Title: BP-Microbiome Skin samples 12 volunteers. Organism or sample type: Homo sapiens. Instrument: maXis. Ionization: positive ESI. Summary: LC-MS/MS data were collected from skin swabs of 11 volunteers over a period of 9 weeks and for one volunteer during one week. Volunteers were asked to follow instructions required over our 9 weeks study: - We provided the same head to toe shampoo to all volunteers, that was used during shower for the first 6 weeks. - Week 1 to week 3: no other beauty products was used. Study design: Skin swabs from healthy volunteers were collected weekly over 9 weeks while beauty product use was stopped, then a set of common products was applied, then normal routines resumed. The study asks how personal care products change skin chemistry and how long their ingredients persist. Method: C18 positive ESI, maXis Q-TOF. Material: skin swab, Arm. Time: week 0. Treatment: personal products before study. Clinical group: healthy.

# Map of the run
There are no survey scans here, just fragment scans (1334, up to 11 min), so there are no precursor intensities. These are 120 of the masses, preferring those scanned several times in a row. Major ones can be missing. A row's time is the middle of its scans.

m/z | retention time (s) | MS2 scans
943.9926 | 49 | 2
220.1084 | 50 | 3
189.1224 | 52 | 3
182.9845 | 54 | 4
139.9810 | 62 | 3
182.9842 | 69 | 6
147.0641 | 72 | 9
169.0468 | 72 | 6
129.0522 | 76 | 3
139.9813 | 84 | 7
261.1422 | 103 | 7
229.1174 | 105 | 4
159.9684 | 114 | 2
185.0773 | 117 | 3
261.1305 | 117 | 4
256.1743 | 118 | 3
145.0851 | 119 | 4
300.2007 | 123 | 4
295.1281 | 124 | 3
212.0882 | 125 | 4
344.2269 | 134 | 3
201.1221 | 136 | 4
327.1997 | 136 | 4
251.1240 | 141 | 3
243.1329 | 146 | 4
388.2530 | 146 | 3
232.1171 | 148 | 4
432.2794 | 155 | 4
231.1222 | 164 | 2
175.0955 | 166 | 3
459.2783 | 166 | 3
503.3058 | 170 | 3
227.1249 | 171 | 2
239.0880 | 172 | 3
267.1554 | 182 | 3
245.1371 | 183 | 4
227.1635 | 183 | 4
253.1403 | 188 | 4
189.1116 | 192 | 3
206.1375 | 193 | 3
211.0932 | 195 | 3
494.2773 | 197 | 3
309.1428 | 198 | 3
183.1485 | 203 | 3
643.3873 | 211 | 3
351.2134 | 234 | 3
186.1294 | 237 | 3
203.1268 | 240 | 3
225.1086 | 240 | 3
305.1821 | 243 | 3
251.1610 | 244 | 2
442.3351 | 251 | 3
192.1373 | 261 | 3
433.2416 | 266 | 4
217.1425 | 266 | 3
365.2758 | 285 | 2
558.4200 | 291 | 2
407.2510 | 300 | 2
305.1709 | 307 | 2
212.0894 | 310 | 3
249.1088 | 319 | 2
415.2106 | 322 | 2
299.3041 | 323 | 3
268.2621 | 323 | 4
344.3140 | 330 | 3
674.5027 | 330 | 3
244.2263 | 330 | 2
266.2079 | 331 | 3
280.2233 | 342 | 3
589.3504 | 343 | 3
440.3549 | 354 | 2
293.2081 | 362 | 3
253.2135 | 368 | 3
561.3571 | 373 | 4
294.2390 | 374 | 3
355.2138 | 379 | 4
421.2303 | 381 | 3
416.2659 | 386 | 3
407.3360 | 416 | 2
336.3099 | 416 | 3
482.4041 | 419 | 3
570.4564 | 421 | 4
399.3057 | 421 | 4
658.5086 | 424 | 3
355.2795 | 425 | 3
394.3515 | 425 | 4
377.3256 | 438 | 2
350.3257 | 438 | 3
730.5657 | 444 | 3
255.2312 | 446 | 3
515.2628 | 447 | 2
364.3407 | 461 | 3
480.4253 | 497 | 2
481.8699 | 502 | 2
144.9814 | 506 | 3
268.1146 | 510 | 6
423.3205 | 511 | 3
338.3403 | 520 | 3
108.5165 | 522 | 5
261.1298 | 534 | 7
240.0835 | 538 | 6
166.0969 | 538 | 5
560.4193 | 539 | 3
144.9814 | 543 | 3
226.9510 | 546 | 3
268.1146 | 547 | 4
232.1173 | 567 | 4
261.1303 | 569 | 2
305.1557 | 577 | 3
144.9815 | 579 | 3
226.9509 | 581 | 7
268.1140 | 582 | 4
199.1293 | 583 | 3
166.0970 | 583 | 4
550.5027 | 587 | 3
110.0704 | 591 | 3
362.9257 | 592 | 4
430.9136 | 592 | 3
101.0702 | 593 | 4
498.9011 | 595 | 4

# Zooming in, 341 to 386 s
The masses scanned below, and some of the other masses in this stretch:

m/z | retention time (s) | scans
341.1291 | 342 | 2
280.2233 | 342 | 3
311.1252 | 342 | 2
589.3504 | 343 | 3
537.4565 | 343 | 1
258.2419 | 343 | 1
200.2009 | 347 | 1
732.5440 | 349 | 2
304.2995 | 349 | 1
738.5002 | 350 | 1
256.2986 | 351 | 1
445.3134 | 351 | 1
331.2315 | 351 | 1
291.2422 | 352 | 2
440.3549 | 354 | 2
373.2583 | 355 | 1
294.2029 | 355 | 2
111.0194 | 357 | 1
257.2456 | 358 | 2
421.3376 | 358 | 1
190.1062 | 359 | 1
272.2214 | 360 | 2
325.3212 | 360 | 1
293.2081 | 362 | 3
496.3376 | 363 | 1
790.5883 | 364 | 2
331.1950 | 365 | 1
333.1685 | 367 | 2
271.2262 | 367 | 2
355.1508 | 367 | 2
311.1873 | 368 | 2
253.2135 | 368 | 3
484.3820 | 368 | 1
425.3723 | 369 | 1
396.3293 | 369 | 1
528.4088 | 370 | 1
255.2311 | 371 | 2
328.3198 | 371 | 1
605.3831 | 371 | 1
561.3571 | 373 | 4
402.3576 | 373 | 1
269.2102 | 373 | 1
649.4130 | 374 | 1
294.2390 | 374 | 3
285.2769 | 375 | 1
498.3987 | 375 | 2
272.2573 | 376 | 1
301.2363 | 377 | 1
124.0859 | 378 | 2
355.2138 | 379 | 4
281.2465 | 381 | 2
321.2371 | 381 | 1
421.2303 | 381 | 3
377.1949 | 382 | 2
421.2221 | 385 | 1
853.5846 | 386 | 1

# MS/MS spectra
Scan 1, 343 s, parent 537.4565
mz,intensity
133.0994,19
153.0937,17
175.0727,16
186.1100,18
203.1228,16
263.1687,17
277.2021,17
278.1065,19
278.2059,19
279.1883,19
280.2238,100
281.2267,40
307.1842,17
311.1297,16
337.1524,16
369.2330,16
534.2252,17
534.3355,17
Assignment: Ion formula C30H62N2NaO4+; adduct and structure open. This ion alone may not settle the call.

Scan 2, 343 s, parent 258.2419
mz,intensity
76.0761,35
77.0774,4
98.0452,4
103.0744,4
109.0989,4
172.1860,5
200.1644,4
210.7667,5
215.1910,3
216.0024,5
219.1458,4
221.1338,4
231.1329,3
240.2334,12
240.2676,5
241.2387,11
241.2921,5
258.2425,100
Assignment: Likely Lauric isopropanolamide, CCCCCCCCCCCC(=O)NCC(C)O or a close isomer (C15H31NO2, [M+H]+). Estimated probability 0.74. Likely class: Fatty Acyls.
Annotated peaks:
- m/z 76.0761 C3H10NO+
- m/z 103.0744 C5H11O2+
- m/z 200.1644 C11H22NO2+
- m/z 240.2334 C15H30NO+
- m/z 258.2425 C15H32NO2+ precursor
Possible structures for C15H31NO2 [M+H]+ (probability):
- Lauric isopropanolamide, CCCCCCCCCCCC(=O)NCC(C)O, p=43%
- not listed, p=57%

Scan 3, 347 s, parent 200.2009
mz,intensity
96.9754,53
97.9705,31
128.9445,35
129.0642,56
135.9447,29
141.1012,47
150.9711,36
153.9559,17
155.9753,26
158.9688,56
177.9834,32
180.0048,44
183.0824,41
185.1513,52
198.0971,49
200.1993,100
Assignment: Tentative composition C12H26NO+. Much of the strong signal is not assigned to this ion.

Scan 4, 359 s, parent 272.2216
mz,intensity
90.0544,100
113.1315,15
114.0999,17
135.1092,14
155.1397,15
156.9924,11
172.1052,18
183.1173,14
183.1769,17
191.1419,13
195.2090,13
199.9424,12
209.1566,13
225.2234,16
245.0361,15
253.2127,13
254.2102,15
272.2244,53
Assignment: C15H30NO3+; most likely C15H29NO3 as [M+H]+. No structure assigned.

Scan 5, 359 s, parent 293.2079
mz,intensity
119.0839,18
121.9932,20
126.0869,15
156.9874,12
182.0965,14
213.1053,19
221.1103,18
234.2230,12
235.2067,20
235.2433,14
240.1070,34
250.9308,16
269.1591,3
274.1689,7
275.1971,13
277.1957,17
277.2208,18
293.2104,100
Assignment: Tentative composition C16H30NaO3+. This ion alone may not settle the call. Much of the strong signal is not assigned to this ion.

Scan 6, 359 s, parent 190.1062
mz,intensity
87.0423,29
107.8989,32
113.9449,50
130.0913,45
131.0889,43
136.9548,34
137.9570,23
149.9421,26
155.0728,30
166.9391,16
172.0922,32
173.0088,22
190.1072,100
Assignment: Tentative composition C8H16NO4+. A better scan would help confirm this. Much of the strong signal is not assigned to this ion.

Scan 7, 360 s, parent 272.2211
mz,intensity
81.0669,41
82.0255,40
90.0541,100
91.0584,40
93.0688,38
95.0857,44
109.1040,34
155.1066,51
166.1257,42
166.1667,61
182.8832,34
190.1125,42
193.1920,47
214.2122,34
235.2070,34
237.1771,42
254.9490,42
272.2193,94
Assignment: Tentative composition C15H30NO3+. Much of the strong signal is not assigned to this ion.

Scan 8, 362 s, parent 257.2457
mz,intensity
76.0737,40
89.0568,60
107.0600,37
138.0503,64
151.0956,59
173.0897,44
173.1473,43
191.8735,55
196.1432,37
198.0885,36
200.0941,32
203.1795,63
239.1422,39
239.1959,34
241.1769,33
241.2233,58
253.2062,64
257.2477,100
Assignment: Tentative composition C16H33O2+. A better scan would help confirm this. Much of the strong signal is not assigned to this ion.

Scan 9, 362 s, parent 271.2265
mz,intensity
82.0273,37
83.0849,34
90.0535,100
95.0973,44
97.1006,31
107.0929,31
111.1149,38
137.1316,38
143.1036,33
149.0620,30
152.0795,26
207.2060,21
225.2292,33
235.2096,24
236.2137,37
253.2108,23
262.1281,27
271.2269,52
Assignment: Tentative composition C16H31O3+. A better scan would help confirm this. Much of the strong signal is not assigned to this ion.

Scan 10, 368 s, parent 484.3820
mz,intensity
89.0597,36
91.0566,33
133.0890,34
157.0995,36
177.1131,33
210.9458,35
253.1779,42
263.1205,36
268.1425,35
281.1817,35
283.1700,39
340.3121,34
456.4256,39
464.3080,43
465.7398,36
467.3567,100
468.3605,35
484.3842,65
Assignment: Neutral losses: NH3 to 467.3567. Small ions: 89.0597 C4H9O2+. Formula: undetermined. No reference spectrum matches.

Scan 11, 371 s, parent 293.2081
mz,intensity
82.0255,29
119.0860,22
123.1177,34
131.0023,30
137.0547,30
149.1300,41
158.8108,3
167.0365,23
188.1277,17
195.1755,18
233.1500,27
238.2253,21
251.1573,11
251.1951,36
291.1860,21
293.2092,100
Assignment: Tentative composition C16H30NaO3+. This ion alone may not settle the call.

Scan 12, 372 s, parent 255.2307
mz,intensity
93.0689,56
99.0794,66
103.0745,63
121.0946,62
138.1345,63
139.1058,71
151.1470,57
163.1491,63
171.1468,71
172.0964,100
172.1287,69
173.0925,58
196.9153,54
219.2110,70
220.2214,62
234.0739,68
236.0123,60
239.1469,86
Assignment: Tentative composition C16H31O2+. A better scan would help confirm this. Much of the strong signal is not assigned to this ion.

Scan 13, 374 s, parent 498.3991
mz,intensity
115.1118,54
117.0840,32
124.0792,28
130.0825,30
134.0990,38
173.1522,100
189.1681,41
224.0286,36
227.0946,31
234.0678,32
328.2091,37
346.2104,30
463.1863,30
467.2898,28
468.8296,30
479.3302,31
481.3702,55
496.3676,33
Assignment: Ion formula C25H56NO8+; adduct and structure open. A better scan would help confirm this. Much of the strong signal is not assigned to this ion.

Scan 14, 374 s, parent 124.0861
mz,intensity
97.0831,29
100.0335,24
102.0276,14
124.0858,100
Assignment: Tentative composition C6H10N3+. A better scan would help confirm this.

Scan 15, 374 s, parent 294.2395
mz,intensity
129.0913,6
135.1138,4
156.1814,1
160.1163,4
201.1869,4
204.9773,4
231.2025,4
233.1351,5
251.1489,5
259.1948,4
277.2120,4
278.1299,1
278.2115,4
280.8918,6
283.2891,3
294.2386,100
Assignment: Tentative composition C16H33NNaO2+. This ion alone may not settle the call.

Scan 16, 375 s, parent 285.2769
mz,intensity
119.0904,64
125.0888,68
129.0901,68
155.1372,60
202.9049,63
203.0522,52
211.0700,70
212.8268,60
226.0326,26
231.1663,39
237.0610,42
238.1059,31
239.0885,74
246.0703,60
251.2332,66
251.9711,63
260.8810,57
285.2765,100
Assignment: Tentative composition C18H37O2+. A better scan would help confirm this. Much of the strong signal is not assigned to this ion.

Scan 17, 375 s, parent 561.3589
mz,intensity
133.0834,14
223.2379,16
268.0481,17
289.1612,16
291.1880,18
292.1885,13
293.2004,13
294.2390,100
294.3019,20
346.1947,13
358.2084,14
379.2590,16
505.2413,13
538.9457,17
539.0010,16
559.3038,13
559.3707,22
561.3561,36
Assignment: Formula: undetermined. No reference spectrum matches.

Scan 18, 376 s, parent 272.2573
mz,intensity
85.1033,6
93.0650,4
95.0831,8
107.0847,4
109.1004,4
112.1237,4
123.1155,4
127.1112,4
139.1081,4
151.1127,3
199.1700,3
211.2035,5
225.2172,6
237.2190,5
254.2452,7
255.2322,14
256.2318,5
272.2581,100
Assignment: Tentative composition C16H34NO2+.

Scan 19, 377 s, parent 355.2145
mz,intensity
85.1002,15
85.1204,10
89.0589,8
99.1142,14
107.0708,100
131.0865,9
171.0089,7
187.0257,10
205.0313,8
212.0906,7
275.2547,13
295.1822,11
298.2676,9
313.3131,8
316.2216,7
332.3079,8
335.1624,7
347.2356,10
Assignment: Likely 2-(2-dodecoxyethoxy)ethyl hydrogen sulfate, CCCCCCCCCCCCOCCOCCOS(=O)(=O)O or a close isomer (C16H34O6S, [M+H]+). A better scan would help confirm this. Estimated probability 0.71.
Annotated peaks:
- m/z 85.1002 C6H13+
- m/z 89.0589 C4H9O2+
- m/z 107.0708 C4H11O3+
- m/z 131.0865 C10H11+
- m/z 187.0257 C4H11O6S+

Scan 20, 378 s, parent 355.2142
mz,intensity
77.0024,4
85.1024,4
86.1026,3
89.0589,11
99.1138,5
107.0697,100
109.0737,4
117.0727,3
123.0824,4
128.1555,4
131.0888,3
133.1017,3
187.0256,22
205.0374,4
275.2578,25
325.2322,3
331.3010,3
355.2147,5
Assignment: Likely 2-(2-dodecoxyethoxy)ethyl hydrogen sulfate, CCCCCCCCCCCCOCCOCCOS(=O)(=O)O or a close isomer (C16H34O6S, [M+H]+). Estimated probability 0.72. Likely class: Organic sulfuric acids and derivatives.
Annotated peaks:
- m/z 89.0589 C4H9O2+
- m/z 107.0697 C4H11O3+
- m/z 187.0256 C4H11O6S+
- m/z 275.2578 C16H35O3+
- m/z 355.2147 C16H35O6S+ precursor

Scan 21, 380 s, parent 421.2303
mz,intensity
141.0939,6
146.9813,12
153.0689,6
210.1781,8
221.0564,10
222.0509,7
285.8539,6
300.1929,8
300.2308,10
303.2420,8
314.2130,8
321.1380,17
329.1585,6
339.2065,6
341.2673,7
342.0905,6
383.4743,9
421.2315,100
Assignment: Tentative composition C18H39NaO7P+.

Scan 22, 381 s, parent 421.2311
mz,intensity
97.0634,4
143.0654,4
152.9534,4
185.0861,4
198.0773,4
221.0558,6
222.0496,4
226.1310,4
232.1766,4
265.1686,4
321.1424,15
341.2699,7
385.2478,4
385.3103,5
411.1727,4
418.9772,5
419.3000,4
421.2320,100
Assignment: Tentatively Tri(butoxyethyl)phosphate, CCCCOCCOP(=O)(OCCOCCCC)OCCOCCCC (C18H39O7P, [M+Na]+).

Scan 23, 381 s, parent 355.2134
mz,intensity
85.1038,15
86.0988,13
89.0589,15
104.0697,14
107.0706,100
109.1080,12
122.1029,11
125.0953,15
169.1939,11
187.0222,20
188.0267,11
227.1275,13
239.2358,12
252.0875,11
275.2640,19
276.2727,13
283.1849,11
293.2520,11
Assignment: Tentative composition C16H35O6S+. A better scan would help confirm this.

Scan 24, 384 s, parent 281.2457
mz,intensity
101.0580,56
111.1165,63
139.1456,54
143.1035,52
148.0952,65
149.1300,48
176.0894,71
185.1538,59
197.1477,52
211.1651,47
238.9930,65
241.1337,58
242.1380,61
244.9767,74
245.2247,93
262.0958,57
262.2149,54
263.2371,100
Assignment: Ion formula C18H33O2+; adduct and structure open. A better scan would help confirm this. Much of the strong signal is not assigned to this ion.

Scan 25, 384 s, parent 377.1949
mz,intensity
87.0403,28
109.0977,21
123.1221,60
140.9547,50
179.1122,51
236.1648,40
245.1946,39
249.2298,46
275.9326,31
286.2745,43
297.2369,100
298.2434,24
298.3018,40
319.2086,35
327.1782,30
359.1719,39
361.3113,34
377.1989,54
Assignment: Appears at about the same time as scan 19, and together they fit one molecule, C16H34O6S, as [M+H]+ there and [M+Na]+ here. Without that clue: Tentative composition C21H29O6+. The call may need more than this one scan. Much of the strong signal is not assigned to this ion.

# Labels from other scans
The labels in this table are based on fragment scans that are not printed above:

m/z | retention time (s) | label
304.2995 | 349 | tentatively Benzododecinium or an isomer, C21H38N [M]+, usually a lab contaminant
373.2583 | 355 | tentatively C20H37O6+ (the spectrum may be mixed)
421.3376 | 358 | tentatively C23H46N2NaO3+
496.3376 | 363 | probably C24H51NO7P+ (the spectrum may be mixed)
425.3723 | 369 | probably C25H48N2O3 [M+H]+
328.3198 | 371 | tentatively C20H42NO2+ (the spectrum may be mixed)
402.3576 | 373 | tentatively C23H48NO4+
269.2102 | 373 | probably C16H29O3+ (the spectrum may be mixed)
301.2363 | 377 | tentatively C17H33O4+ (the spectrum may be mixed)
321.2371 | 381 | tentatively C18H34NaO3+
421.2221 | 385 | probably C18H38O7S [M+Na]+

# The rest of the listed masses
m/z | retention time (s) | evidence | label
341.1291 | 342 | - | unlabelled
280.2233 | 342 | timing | probably [M+Na]+ of the molecule that gives 258.2419 (likely Lauric isopropanolamide or an isomer)
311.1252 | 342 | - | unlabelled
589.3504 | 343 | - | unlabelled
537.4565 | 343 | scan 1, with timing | probably [2M+Na]+ of the molecule that gives 258.2419 (likely Lauric isopropanolamide or an isomer)
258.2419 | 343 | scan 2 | likely Lauric isopropanolamide or an isomer, C15H31NO2 [M+H]+
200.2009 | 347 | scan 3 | tentatively C12H26NO+ (the spectrum may be mixed)
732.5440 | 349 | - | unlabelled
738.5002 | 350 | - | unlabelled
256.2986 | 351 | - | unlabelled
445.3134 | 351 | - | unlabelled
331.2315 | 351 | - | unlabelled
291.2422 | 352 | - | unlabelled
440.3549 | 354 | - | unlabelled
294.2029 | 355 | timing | probably [M+Na]+ of the molecule that gives 272.2214 (C15H29NO3)
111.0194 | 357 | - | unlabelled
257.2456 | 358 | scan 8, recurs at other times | tentatively C16H33O2+ (the spectrum may be mixed) (perhaps background, or a peak's tail)
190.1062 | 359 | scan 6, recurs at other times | tentatively C8H16NO4+ (the spectrum may be mixed) (perhaps background, or a peak's tail)
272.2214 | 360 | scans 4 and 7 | probably C15H29NO3 [M+H]+
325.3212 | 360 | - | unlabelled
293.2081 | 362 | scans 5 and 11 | tentatively C16H30NaO3+ (the spectrum may be mixed)
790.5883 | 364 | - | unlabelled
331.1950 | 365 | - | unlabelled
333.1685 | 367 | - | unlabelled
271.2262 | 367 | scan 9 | tentatively C16H31O3+ (the spectrum may be mixed)
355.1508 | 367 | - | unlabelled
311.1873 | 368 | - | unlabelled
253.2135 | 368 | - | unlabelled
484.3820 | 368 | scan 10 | unlabelled
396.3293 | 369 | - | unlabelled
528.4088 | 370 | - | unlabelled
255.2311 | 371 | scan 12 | tentatively C16H31O2+ (the spectrum may be mixed)
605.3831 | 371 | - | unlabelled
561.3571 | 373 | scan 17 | unlabelled
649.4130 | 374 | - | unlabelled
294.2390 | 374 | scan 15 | tentatively C16H33NNaO2+
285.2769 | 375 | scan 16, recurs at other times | tentatively C18H37O2+ (the spectrum may be mixed) (perhaps background, or a peak's tail)
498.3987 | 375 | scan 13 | probably C25H56NO8+ (the spectrum may be mixed)
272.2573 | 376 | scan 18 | tentatively C16H34NO2+
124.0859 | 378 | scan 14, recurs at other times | tentatively C6H10N3+ (perhaps background, or a peak's tail)
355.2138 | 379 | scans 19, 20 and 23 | likely 2-(2-dodecoxyethoxy)ethyl hydrogen sulfate or an isomer, C16H34O6S [M+H]+, usually a lab contaminant
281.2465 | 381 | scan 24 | probably C18H33O2+ (the spectrum may be mixed)
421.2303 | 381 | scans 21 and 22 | tentatively Tri(butoxyethyl)phosphate, C18H39O7P [M+Na]+, usually a lab contaminant
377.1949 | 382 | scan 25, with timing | tentatively C21H29O6+ (the spectrum may be mixed), though it may just be [M+Na]+ of the molecule that gives 355.2138 (likely 2-(2-dodecoxyethoxy)ethyl hydrogen sulfate or an isomer), usually a lab contaminant
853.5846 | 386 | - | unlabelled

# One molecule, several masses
- At 343 s, 3 masses probably come from one molecule, likely Lauric isopropanolamide or an isomer (C15H31NO2): 258.2419 [M+H]+, 280.2233 [M+Na]+ and 537.4565 [2M+Na]+.
- At 360 s, 2 masses probably come from one molecule, C15H29NO3: 272.2214 [M+H]+ and 294.2029 [M+Na]+.